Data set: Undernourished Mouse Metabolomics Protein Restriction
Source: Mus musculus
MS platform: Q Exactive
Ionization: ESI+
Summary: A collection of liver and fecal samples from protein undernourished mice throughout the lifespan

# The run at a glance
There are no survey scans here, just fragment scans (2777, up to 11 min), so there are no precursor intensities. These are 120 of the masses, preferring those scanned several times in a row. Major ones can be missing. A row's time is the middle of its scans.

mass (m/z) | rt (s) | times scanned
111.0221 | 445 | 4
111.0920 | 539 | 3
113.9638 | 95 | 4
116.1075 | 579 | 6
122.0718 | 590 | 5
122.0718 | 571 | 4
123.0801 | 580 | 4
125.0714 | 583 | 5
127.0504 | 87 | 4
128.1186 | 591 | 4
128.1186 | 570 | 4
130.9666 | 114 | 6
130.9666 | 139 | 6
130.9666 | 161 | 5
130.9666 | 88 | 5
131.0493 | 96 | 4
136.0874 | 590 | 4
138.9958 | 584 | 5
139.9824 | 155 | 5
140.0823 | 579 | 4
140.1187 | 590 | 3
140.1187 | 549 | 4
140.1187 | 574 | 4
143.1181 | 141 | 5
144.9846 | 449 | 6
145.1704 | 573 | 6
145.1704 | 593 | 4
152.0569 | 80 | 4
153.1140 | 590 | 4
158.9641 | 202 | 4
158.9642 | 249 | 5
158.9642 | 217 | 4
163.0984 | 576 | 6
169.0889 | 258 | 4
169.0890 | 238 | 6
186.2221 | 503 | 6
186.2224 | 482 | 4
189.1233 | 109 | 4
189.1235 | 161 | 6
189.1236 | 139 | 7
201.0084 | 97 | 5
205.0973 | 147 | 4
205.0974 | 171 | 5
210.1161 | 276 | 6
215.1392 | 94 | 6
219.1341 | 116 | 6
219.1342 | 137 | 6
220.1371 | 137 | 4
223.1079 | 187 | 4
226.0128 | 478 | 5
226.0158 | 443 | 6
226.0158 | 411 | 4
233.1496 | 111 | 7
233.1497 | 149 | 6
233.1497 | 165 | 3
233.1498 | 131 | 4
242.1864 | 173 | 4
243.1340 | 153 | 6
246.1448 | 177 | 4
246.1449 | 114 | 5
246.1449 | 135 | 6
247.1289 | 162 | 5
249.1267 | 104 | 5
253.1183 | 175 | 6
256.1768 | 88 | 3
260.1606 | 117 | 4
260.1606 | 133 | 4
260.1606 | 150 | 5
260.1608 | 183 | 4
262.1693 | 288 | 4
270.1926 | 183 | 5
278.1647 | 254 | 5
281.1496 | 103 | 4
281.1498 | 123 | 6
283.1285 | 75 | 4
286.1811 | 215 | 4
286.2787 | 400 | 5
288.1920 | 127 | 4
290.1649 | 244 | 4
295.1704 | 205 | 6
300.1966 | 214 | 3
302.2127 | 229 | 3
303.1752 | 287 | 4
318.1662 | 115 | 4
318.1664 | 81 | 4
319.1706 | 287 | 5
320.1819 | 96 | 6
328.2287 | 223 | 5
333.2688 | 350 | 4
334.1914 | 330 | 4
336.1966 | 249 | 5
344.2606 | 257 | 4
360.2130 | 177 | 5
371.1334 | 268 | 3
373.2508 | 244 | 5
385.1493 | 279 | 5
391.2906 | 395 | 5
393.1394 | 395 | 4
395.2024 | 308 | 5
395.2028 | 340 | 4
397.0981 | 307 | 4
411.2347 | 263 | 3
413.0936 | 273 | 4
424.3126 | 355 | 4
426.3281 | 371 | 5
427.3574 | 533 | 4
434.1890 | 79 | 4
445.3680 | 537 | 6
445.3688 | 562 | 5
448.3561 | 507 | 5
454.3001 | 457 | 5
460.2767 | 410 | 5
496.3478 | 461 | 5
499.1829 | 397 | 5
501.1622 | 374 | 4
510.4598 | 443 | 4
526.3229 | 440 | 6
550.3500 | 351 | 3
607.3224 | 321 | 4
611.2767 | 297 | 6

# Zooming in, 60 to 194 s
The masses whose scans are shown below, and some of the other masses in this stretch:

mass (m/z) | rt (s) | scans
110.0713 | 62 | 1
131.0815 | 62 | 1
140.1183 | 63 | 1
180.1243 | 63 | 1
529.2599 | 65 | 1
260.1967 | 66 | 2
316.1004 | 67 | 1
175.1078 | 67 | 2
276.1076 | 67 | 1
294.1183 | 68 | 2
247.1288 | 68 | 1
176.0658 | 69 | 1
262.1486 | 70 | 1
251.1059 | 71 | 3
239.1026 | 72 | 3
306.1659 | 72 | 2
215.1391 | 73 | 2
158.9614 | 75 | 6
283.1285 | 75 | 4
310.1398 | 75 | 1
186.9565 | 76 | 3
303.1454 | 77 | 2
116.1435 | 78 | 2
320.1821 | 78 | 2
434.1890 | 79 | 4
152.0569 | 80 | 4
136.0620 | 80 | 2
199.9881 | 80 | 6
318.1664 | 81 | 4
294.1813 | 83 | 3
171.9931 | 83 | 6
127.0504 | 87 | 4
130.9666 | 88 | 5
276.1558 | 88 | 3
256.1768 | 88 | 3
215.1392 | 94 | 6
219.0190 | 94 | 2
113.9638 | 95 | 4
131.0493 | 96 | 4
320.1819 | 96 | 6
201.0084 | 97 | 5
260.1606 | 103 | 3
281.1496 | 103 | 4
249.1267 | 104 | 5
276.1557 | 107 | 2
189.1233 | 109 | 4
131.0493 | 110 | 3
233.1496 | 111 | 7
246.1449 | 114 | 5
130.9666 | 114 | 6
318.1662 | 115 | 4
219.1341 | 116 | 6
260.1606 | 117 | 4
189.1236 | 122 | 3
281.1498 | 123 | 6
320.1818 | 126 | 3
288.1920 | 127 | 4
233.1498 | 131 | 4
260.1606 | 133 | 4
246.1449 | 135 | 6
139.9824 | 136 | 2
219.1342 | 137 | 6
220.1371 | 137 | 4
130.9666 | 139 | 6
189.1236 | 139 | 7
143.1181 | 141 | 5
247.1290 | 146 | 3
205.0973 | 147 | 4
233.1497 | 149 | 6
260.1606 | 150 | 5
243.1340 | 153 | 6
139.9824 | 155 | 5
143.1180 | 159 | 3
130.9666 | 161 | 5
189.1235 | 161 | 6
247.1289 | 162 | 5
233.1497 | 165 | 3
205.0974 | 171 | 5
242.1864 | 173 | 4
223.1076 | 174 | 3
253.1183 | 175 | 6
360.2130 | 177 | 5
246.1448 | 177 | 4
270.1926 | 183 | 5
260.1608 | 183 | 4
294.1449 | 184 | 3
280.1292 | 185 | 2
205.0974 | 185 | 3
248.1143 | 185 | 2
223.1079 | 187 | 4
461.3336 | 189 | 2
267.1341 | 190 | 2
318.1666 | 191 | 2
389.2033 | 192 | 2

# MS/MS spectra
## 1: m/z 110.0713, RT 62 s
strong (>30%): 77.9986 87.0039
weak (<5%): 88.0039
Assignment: The ion is C5H8N3+. A better scan would help confirm this. Much of the strong signal is not assigned to this ion.

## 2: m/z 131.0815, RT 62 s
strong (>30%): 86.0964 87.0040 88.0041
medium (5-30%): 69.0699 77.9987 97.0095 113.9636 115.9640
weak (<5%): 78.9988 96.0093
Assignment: Best ion formula, uncertain: C5H11N2O2+. A better scan would help confirm this. Much of the strong signal is not assigned to this ion.

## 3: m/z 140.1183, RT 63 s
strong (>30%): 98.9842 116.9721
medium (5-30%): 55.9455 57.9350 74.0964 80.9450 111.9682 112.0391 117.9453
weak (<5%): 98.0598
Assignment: No confident formula. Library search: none.

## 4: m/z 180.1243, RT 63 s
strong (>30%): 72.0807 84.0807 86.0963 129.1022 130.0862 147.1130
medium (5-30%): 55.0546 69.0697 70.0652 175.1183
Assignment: Best ion formula, uncertain: C8H14N5+. Another ion of the same compound would help confirm this. (p = 0.85).
Annotated peaks:
  m/z 86.0963 C5H12N+
  m/z 84.0807 C5H10N+
  m/z 72.0807 C4H10N+
  m/z 70.0652 C4H8N+
  m/z 69.0697 C5H9+
  m/z 55.0546 C4H7+

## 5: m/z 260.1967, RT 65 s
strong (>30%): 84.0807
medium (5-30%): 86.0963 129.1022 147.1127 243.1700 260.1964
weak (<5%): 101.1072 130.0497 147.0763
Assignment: [M+H]+ of C12H25N3O3; a weak lead is H-Lys-Leu-OH, CC(C)CC(NC(=O)C(N)CCCCN)C(=O)O or something close to it. (p = 0.57).
Annotated peaks:
  m/z 260.1964 precursor
  m/z 243.1700 C12H23N2O3+
  m/z 147.1127 C6H15N2O2+
  m/z 147.0763 C5H11N2O3+
  m/z 129.1022 C6H13N2O+
  m/z 86.0963 C5H12N+
  m/z 84.0807 C5H10N+

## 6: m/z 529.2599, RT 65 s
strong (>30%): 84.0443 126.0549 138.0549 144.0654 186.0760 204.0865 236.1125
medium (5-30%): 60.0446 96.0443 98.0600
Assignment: Small ions: 144.0654 C6H10NO3+, 138.0549 C7H8NO2+, 126.0549 C6H8NO2+, 98.0600 C5H8NO+, 96.0443 C5H6NO+, 84.0443 C4H6NO+, 60.0446 C2H6NO+. Commonly read as 84.0443 (glutamate or glutamine fragment), though other structures fit. Formula candidates: C21H41N2O13+ 0.28. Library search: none.

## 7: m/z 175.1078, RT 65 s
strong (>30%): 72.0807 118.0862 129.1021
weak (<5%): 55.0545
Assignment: Likely Gly-Val, CC(C)C(NC(=O)CN)C(=O)O or a close isomer (C7H14N2O3, [M+H]+). (p = 0.81).
Annotated peaks:
  m/z 129.1021 C6H13N2O+
  m/z 118.0862 C5H12NO2+
  m/z 72.0807 C4H10N+
  m/z 55.0545 C4H7+

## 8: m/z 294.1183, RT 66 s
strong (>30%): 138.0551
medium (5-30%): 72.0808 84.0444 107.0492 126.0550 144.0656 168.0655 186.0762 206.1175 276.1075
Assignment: Tentatively N-Acetylmuramic Acid, CC(=O)NC1C(O)OC(CO)C(O)C1OC(C)C(=O)O (C11H19NO8, [M+H]+). (p = 0.64). Class: Organooxygen compounds.
Annotated peaks:
  m/z 276.1075 C11H18NO7+
  m/z 186.0762 C8H12NO4+
  m/z 168.0655 C8H10NO3+
  m/z 144.0656 C6H10NO3+
  m/z 138.0551 C7H8NO2+
  m/z 126.0550 C6H8NO2+
  m/z 107.0492 C7H7O+
  m/z 84.0444 C4H6NO+
  m/z 72.0808 C4H10N+
Candidates for C11H19NO8 [M+H]+, with the chance of each:
  0.85 N-Acetylmuramic Acid, CC(=O)NC1C(O)OC(CO)C(O)C1OC(C)C(=O)O
  0.15 other

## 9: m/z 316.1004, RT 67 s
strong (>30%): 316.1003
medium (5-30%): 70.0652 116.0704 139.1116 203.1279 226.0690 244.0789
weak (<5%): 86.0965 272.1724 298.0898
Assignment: Elutes with scan 8, and together they fit one molecule, C11H19NO8, as [M+H]+ there and [M+Na]+ here. Tentatively N-Acetylmuramic Acid, CC(=O)NC1C(O)OC(CO)C(O)C1OC(C)C(=O)O (C11H19NO8, [M+Na]+). (p = 0.60). Class: Organooxygen compounds.
Annotated peaks:
  m/z 316.1003 precursor
  m/z 298.0898 C11H17NNaO7+
  m/z 244.0789 C8H15NNaO6+
  m/z 226.0690 C8H13NNaO5+
  m/z 203.1279 C10H19O4+
  m/z 139.1116 C9H15O+
  m/z 116.0704 C5H10NO2+
  m/z 86.0965 C5H12N+
  m/z 70.0652 C4H8N+
Candidates for C11H19NO8 [M+Na]+, with the chance of each:
  0.80 N-Acetylmuramic Acid, CC(=O)NC1C(O)OC(CO)C(O)C1OC(C)C(=O)O
  0.20 other

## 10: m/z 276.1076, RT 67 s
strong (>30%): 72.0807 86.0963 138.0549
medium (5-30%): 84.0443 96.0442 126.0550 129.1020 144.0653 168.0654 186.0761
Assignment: Elutes with scan 8, and the two masses fit one molecule, C11H19NO8, as [M+H]+ there and [M+H-H2O]+ here. Tentatively N-Acetylmuramic Acid, CC(=O)NC1C(O)OC(CO)C(O)C1OC(C)C(=O)O (C11H19NO8, [M+H-H2O]+). (p = 0.62).
Annotated peaks:
  m/z 186.0761 C8H12NO4+
  m/z 168.0654 C8H10NO3+
  m/z 144.0653 C6H10NO3+
  m/z 138.0549 C7H8NO2+
  m/z 126.0550 C6H8NO2+
  m/z 96.0442 C5H6NO+
  m/z 86.0963 C5H12N+
  m/z 84.0443 C4H6NO+
  m/z 72.0807 C4H10N+
Candidates, with the chance of each:
  0.69 N-Acetylmuramic Acid, CC(=O)NC1C(O)OC(CO)C(O)C1OC(C)C(=O)O as [M+H-H2O]+
  0.18 CC(O)=NC1C2OCC(O2)C(O)C1OC(C)C(=O)O as [M+H]+
  0.13 other

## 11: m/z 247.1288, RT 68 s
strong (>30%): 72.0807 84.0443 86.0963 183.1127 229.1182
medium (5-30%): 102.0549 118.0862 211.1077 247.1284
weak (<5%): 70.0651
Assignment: [M+H]+ of C10H18N2O5; a weak lead is H-glu-val-oh, CC(C)C(NC(=O)C(N)CCC(=O)O)C(=O)O or something close to it. (p = 0.65).
Annotated peaks:
  m/z 247.1284 precursor
  m/z 229.1182 C10H17N2O4+
  m/z 211.1077 C10H15N2O3+
  m/z 183.1127 C9H15N2O2+
  m/z 118.0862 C5H12NO2+
  m/z 102.0549 C4H8NO2+
  m/z 86.0963 C5H12N+
  m/z 84.0443 C4H6NO+
  m/z 72.0807 C4H10N+

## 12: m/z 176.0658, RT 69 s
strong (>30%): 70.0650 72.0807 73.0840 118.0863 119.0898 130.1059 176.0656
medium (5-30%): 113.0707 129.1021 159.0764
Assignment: The ion is C5H10N3O4+. May be an in-source fragment.

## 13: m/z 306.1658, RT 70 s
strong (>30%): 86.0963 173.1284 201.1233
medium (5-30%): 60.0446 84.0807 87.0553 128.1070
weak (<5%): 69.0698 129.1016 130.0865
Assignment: C12H24N3O6+; most likely C12H23N3O6 as [M+H]+. No structure assigned. (p = 1.00).
Annotated peaks:
  m/z 201.1233 C9H17N2O3+
  m/z 173.1284 C8H17N2O2+
  m/z 128.1070 C7H14NO+
  m/z 87.0553 C3H7N2O+
  m/z 86.0963 C5H12N+
  m/z 84.0807 C5H10N+
  m/z 60.0446 C2H6NO+
Candidates for C12H23N3O6 [M+H]+, with the chance of each:
  0.16 Ser-Leu-Ser, CC(C)CC(NC(=O)C(N)CO)C(=O)NC(CO)C(=O)O
  0.04 Ser-Ile-Ser, CCC(C)C(NC(=O)C(N)CO)C(=O)NC(CO)C(=O)O
  0.80 other

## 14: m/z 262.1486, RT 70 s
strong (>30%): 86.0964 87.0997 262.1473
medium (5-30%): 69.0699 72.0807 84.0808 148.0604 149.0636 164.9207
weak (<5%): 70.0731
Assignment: [M+H]+ of C11H20N2O5; a weak lead is Leu-Glu, CC(C)CC(N)C(=O)NC(CCC(=O)O)C(=O)O or something close to it. The selected precursor is its M+1 isotope peak. (p = 0.51)

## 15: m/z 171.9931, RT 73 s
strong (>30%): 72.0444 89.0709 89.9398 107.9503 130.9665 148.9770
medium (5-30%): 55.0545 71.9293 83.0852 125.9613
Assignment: Likely inorganic or metal-containing ion. (p = 0.80)

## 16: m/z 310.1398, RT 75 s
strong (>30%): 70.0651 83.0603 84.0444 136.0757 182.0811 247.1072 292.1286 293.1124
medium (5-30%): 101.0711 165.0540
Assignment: Likely Gln-Tyr, NC(=O)CCC(N)C(=O)NC(Cc1ccc(O)cc1)C(=O)O or a close isomer (C14H19N3O5, [M+H]+). (p = 0.71).
Annotated peaks:
  m/z 293.1124 C14H17N2O5+
  m/z 292.1286 C14H18N3O4+
  m/z 247.1072 C13H15N2O3+
  m/z 182.0811 C9H12NO3+
  m/z 165.0540 C9H9O3+
  m/z 136.0757 C8H10NO+
  m/z 101.0711 C4H9N2O+
  m/z 84.0444 C4H6NO+
  m/z 83.0603 C4H7N2+
  m/z 70.0651 C4H8N+

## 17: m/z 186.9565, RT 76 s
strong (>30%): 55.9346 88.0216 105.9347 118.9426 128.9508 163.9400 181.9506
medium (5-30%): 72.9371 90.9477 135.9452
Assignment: Likely inorganic or metal-containing ion. (p = 0.80)

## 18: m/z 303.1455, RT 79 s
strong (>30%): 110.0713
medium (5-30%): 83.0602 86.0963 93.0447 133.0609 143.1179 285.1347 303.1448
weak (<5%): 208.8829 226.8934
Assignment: [M+H]+ of C15H18N4O3; a weak lead is Histidinyl-Phenylalanine, NC(Cc1cnc[nH]1)C(=O)NC(Cc1ccccc1)C(=O)O or something close to it. (p = 0.52).
Annotated peaks:
  m/z 303.1448 precursor
  m/z 285.1347 C15H17N4O2+
  m/z 143.1179 C7H15N2O+
  m/z 133.0609 C4H9N2O3+
  m/z 110.0713 C5H8N3+
  m/z 93.0447 C5H5N2+
  m/z 86.0963 C5H12N+
  m/z 83.0602 C4H7N2+
Candidates for C15H18N4O3 [M+H]+, with the chance of each:
  0.34 Histidinyl-Phenylalanine, NC(Cc1cnc[nH]1)C(=O)NC(Cc1ccccc1)C(=O)O
  0.05 Phe-his, NC(Cc1ccccc1)C(=O)NC(Cc1cnc[nH]1)C(=O)O
  0.61 other

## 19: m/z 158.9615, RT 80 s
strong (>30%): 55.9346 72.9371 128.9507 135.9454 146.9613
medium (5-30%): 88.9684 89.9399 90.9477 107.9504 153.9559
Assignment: Likely salt cluster ion. (p = 0.80)

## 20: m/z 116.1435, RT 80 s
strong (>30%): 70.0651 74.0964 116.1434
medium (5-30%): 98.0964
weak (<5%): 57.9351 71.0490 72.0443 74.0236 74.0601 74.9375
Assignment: C7H18N+; most likely C7H17N as [M+H]+. No structure assigned.

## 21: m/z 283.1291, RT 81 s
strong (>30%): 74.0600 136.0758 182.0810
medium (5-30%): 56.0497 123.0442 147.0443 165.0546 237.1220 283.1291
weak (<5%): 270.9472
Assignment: Likely Thr-Tyr, CC(O)C(N)C(=O)NC(Cc1ccc(O)cc1)C(=O)O or a close isomer (C13H18N2O5, [M+H]+). (p = 0.75).
Annotated peaks:
  m/z 283.1291 precursor
  m/z 182.0810 C9H12NO3+
  m/z 165.0546 C9H9O3+
  m/z 147.0443 C9H7O2+
  m/z 136.0758 C8H10NO+
  m/z 123.0442 C7H7O2+
  m/z 74.0600 C3H8NO+
  m/z 56.0497 C3H6N+

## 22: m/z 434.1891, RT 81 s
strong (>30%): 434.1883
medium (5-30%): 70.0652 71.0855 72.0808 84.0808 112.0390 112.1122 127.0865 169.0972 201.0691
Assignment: Best ion formula, uncertain: C17H32N5O4S2+. (p = 0.64).
Annotated peaks:
  m/z 434.1883 precursor
  m/z 169.0972 C8H13N2O2+
  m/z 127.0865 C6H11N2O+
  m/z 112.1122 C7H14N+
  m/z 112.0390 C5H6NO2+
  m/z 84.0808 C5H10N+
  m/z 72.0808 C4H10N+
  m/z 71.0855 C5H11+
  m/z 70.0652 C4H8N+

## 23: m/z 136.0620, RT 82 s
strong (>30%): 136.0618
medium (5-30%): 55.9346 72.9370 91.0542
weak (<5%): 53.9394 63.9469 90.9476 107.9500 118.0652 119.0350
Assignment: The ion is C5H6N5+.

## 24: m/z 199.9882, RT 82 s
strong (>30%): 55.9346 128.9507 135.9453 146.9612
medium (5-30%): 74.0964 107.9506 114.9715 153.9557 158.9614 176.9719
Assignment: Likely inorganic or metal-containing ion. (p = 0.80)

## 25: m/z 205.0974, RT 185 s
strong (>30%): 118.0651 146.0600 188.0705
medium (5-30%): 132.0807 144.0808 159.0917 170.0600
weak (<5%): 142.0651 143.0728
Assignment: Putatively Tryptophan (C11H12N2O2, [M+H]+): OC(=O)C(N)Cc1c[nH]c2ccccc12.
Annotated peaks:
  m/z 188.0705 C11H10NO2+
  m/z 170.0600 C11H8NO+
  m/z 159.0917 C10H11N2+ tryptophan immonium
  m/z 146.0600 C9H8NO+
  m/z 144.0808 C10H10N+
  m/z 142.0651 C10H8N+
  m/z 132.0807 C9H10N+ (piece *Cc1c[nH]c2ccccc12)
  m/z 118.0651 C8H8N+ (piece *c1c[nH]c2ccccc12)

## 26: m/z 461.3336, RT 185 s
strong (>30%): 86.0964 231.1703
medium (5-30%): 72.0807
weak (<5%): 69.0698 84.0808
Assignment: The ion is C22H45N4O6+. (p = 0.98).
Annotated peaks:
  m/z 231.1703 C11H23N2O3+
  m/z 86.0964 C5H12N+
  m/z 72.0807 C4H10N+
  m/z 69.0698 C5H9+
Candidates for C11H22N2O3 [2M+H]+, with the chance of each:
  0.25 Valylleucine, CC(C)CC(NC(=O)C(N)C(C)C)C(=O)O
  0.14 ValylIsoleucine, CCC(C)C(NC(=O)C(N)C(C)C)C(=O)O
  0.08 Leucylvaline, CC(C)CC(N)C(=O)NC(C(=O)O)C(C)C
  0.04 H-Ile-Val-OH, CCC(C)C(N)C(=O)NC(C(=O)O)C(C)C
  0.49 other

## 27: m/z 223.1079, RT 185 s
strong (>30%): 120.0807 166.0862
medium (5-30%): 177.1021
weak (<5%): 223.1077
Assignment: C11H14N2O3, seen as [M+H]+. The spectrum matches Glycyl-L-phenylalanine, NCC(=O)NC(Cc1ccccc1)C(=O)O (MSI level 2). Isomers are not excluded.
Annotated peaks:
  m/z 223.1077 precursor
  m/z 177.1021 C10H13N2O+
  m/z 166.0862 C9H12NO2+ (piece *NC(Cc1ccccc1)C(=O)O)
  m/z 120.0807 C8H10N+ phenylalanine immonium

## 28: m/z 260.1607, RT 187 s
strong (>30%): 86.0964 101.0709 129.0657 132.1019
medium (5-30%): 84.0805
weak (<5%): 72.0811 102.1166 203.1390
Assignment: C11H22N3O4+; most likely C11H21N3O4 as [M+H]+. No structure assigned. (p = 0.99).
Annotated peaks:
  m/z 203.1390 C9H19N2O3+
  m/z 132.1019 C6H14NO2+
  m/z 129.0657 C5H9N2O2+
  m/z 101.0709 C4H9N2O+
  m/z 86.0964 C5H12N+
  m/z 84.0805 C5H10N+

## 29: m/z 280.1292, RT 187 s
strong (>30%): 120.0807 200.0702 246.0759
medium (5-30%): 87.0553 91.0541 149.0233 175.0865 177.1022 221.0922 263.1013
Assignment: Neutral formula C13H17N3O4 ([M+H]+); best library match asparaginyl-phenylalanine, SMILES NC(=O)CC(N)C(=O)NC(Cc1ccccc1)C(=O)O. Isomers are not excluded.
Annotated peaks:
  m/z 221.0922 C11H13N2O3+ (piece *C(N)C(=O)NC(Cc1ccccc1)C(=O)O)
  m/z 200.0702 C12H10NO2+
  m/z 177.1022 C10H13N2O+
  m/z 175.0865 C10H11N2O+
  m/z 149.0233 C8H5O3+
  m/z 120.0807 C8H10N+ phenylalanine immonium
  m/z 91.0541 C7H7+ benzyl/tropylium
  m/z 87.0553 C3H7N2O+

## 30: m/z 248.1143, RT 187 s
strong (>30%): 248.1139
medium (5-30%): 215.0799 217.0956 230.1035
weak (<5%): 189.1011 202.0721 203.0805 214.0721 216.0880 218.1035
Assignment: C11H14N5O2+; most likely C11H13N5O2 as [M+H]+. No structure assigned. (p = 0.77).
Annotated peaks:
  m/z 248.1139 precursor
  m/z 230.1035 C11H12N5O+
  m/z 218.1035 C10H12N5O+
  m/z 217.0956 C10H11N5O+•
  m/z 216.0880 C10H10N5O+
  m/z 215.0799 C10H9N5O+•
  m/z 214.0721 C10H8N5O+
  m/z 202.0721 C9H8N5O+
Candidates for C11H13N5O2 [M+H]+, with the chance of each:
  0.17 CC(CO)c1cn2c3nc[nH]c3c(=O)n(C)c2n1 (in silico)
  0.83 other

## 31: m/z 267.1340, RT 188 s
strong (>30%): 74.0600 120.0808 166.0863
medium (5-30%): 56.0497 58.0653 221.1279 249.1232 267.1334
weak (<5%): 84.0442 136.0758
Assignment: Putatively H-Thr-Phe-OH (C13H18N2O4, [M+H]+): CC(O)C(N)C(=O)NC(Cc1ccccc1)C(=O)O Isomers are not excluded.
Annotated peaks:
  m/z 267.1334 precursor
  m/z 249.1232 C13H17N2O3+
  m/z 221.1279 C12H17N2O2+
  m/z 166.0863 C9H12NO2+ (piece *NC(Cc1ccccc1)C(=O)O)
  m/z 136.0758 C8H10NO+
  m/z 120.0808 C8H10N+ phenylalanine immonium
  m/z 84.0442 C4H6NO+
  m/z 74.0600 C3H8NO+
  m/z 58.0653 C3H8N+
  m/z 56.0497 C3H6N+

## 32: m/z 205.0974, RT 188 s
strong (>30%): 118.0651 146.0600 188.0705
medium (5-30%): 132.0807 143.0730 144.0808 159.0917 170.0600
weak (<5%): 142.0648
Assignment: Putatively Tryptophan (C11H12N2O2, [M+H]+): NC(Cc1c[nH]c2ccccc12)C(=O)O.
Annotated peaks:
  m/z 188.0705 C11H10NO2+
  m/z 170.0600 C11H8NO+
  m/z 159.0917 C10H11N2+ tryptophan immonium
  m/z 146.0600 C9H8NO+
  m/z 144.0808 C10H10N+
  m/z 142.0648 C10H8N+
  m/z 132.0807 C9H10N+ (piece *Cc1c[nH]c2ccccc12)
  m/z 118.0651 C8H8N+ (piece *c1c[nH]c2ccccc12)

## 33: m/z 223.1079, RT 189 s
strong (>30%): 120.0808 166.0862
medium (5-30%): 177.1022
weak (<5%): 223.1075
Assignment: Glycyl-L-phenylalanine, C11H14N2O3, [M+H]+, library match (level 2). SMILES c1cccc(CC(NC(=O)CN)C(=O)O)c1 Isomers are not excluded.
Annotated peaks:
  m/z 223.1075 precursor
  m/z 177.1022 C10H13N2O+
  m/z 166.0862 C9H12NO2+ (piece *NC(Cc1ccccc1)C(=O)O)
  m/z 120.0808 C8H10N+ phenylalanine immonium

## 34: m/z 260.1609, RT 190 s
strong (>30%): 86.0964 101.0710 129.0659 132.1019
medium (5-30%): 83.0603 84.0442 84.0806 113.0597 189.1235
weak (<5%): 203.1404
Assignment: C11H22N3O4+; most likely C11H21N3O4 as [M+H]+. No structure assigned. (p = 0.98). Class: Carboxylic acids and derivatives.
Annotated peaks:
  m/z 189.1235 C8H17N2O3+
  m/z 132.1019 C6H14NO2+
  m/z 129.0659 C5H9N2O2+
  m/z 113.0597 C6H9O2+
  m/z 101.0710 C4H9N2O+
  m/z 86.0964 C5H12N+
  m/z 84.0806 C5H10N+
  m/z 84.0442 C4H6NO+
  m/z 83.0603 C4H7N2+

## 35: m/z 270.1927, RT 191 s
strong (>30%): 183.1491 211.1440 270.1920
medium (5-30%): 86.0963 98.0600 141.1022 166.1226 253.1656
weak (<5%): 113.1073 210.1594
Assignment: C12H24N5O2+; most likely C12H23N5O2 as [M+H]+. No structure assigned. (p = 0.99).
Annotated peaks:
  m/z 270.1920 precursor
  m/z 253.1656 C12H21N4O2+
  m/z 211.1440 C11H19N2O2+
  m/z 210.1594 C11H20N3O+
  m/z 183.1491 C10H19N2O+
  m/z 166.1226 C10H16NO+
  m/z 141.1022 C7H13N2O+
  m/z 113.1073 C6H13N2+
  m/z 98.0600 C5H8NO+
  m/z 86.0963 C5H12N+
Candidates for C12H23N5O2 [M+H]+, with the chance of each:
  0.44 cyclo(L-Leu-Arg), CC(C)CC1NC(=O)C(CCCNC(=N)N)NC1=O
  0.07 CCC(C)C1NC(=O)C(CCCNC(=N)N)NC1=O (in silico)
  0.49 other

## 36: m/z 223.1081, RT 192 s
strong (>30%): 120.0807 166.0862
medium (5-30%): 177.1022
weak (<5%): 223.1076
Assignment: [M+H]+ of Glycyl-L-phenylalanine (C11H14N2O3); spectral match. NCC(=O)NC(Cc1ccccc1)C(=O)O A positional isomer or stereoisomer could give the same spectrum.
Annotated peaks:
  m/z 223.1076 precursor
  m/z 177.1022 C10H13N2O+
  m/z 166.0862 C9H12NO2+ (piece *NC(Cc1ccccc1)C(=O)O)
  m/z 120.0807 C8H10N+ phenylalanine immonium

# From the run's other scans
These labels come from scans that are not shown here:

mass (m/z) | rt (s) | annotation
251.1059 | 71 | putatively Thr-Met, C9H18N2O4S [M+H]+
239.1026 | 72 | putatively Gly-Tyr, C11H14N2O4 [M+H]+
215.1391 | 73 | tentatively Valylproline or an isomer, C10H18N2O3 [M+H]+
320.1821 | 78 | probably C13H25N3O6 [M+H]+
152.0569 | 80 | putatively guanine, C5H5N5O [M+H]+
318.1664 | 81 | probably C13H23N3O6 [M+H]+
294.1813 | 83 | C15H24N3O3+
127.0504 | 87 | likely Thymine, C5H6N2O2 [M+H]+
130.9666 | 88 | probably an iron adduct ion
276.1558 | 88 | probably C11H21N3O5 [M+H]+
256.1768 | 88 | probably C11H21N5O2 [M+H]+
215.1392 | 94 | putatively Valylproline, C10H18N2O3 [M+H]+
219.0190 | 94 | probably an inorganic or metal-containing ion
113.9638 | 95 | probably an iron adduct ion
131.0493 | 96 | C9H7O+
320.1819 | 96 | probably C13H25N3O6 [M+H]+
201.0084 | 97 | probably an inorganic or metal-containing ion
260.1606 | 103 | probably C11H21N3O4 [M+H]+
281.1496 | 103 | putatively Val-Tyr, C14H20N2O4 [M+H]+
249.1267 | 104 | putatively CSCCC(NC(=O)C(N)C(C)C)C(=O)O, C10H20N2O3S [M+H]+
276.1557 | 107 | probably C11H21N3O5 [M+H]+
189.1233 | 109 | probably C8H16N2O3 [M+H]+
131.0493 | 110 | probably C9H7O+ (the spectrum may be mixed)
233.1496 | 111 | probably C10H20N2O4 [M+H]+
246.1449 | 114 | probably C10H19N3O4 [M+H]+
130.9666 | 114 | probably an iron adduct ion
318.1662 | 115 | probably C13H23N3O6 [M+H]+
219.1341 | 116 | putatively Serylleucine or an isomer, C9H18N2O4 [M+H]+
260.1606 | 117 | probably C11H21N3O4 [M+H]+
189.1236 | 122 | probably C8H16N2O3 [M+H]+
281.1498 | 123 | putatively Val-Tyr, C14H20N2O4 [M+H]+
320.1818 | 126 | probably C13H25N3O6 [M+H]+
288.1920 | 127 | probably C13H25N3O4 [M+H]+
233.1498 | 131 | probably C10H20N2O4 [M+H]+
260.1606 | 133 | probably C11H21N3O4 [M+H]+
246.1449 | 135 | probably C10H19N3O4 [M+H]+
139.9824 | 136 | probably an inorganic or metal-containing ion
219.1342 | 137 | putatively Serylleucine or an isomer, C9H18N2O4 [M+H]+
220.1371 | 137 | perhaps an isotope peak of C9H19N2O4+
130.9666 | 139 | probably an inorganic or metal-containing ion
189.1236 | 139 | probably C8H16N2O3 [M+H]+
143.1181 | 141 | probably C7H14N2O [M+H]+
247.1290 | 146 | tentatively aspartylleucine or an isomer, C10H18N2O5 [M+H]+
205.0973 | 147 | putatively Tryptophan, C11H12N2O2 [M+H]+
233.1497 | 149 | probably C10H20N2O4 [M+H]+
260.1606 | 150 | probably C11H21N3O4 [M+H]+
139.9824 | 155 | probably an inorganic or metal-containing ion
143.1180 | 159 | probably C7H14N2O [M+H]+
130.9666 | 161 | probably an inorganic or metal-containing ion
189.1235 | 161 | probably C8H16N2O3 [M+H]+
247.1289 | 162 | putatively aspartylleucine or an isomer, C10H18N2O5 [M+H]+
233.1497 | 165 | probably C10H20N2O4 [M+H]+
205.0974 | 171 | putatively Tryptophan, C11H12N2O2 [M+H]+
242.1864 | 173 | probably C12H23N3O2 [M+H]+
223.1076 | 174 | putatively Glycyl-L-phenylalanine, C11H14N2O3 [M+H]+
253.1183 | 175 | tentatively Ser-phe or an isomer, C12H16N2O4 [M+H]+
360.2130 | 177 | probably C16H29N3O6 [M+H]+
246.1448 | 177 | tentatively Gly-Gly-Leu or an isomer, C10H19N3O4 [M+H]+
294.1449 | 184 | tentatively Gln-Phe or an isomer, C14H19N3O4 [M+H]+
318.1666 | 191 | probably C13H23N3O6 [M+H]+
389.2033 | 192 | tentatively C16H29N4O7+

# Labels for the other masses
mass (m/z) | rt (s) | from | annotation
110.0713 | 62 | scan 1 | probably C5H8N3+ (the spectrum may be mixed)
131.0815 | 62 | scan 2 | tentatively C5H11N2O2+ (the spectrum may be mixed)
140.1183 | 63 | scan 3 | no label
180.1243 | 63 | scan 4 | tentatively C8H14N5+
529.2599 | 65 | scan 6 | no label
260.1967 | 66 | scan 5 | tentatively H-Lys-Leu-OH or an isomer, C12H25N3O3 [M+H]+
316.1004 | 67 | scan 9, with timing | probably [M+Na]+ of the molecule that gives 294.1183 (tentatively N-Acetylmuramic Acid)
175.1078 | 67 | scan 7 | likely Gly-Val or an isomer, C7H14N2O3 [M+H]+
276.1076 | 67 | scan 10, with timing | probably [M+H-H2O]+ of the molecule that gives 294.1183 (tentatively N-Acetylmuramic Acid)
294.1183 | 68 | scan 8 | tentatively N-Acetylmuramic Acid, C11H19NO8 [M+H]+
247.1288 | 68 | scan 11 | tentatively H-glu-val-oh or an isomer, C10H18N2O5 [M+H]+
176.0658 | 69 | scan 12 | probably C5H10N3O4+
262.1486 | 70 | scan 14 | perhaps an isotope peak of C11H21N2O5+
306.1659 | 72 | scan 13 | probably C12H23N3O6 [M+H]+
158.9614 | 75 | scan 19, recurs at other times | probably a salt cluster ion (perhaps background, or a peak's tail)
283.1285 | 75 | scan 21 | likely Thr-Tyr or an isomer, C13H18N2O5 [M+H]+
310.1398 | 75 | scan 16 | likely Gln-Tyr or an isomer, C14H19N3O5 [M+H]+
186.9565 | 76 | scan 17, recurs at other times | probably an inorganic or metal-containing ion (perhaps background, or a peak's tail)
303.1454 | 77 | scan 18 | tentatively Histidinyl-Phenylalanine or an isomer, C15H18N4O3 [M+H]+
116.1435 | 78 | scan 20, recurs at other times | probably C7H17N [M+H]+ (perhaps background, or a peak's tail)
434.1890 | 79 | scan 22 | tentatively C17H32N5O4S2+
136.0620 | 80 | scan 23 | probably C5H6N5+
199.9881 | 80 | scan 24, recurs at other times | probably an inorganic or metal-containing ion (perhaps background, or a peak's tail)
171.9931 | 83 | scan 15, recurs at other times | probably an inorganic or metal-containing ion (perhaps background, or a peak's tail)
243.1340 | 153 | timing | probably [M+H-NH3]+ of the molecule that gives 260.1606 (C11H21N3O4)
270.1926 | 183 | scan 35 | probably C12H23N5O2 [M+H]+
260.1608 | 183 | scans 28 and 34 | probably C11H21N3O4 [M+H]+
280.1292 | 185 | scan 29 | putatively asparaginyl-phenylalanine, C13H17N3O4 [M+H]+
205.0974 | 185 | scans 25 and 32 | putatively Tryptophan, C11H12N2O2 [M+H]+
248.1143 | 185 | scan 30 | probably C11H13N5O2 [M+H]+
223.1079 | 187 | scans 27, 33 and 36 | putatively Glycyl-L-phenylalanine, C11H14N2O3 [M+H]+
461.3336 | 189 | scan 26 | C22H45N4O6+
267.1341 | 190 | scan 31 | putatively H-Thr-Phe-OH, C13H18N2O4 [M+H]+

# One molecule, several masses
- At 68 s, 3 masses probably come from one molecule, tentatively N-Acetylmuramic Acid (C11H19NO8): 294.1183 [M+H]+, 316.1004 [M+Na]+ and 276.1076 [M+H-H2O]+.
- At 150 s, 2 masses probably come from one molecule, C11H21N3O4: 260.1606 [M+H]+ and 243.1340 [M+H-NH3]+.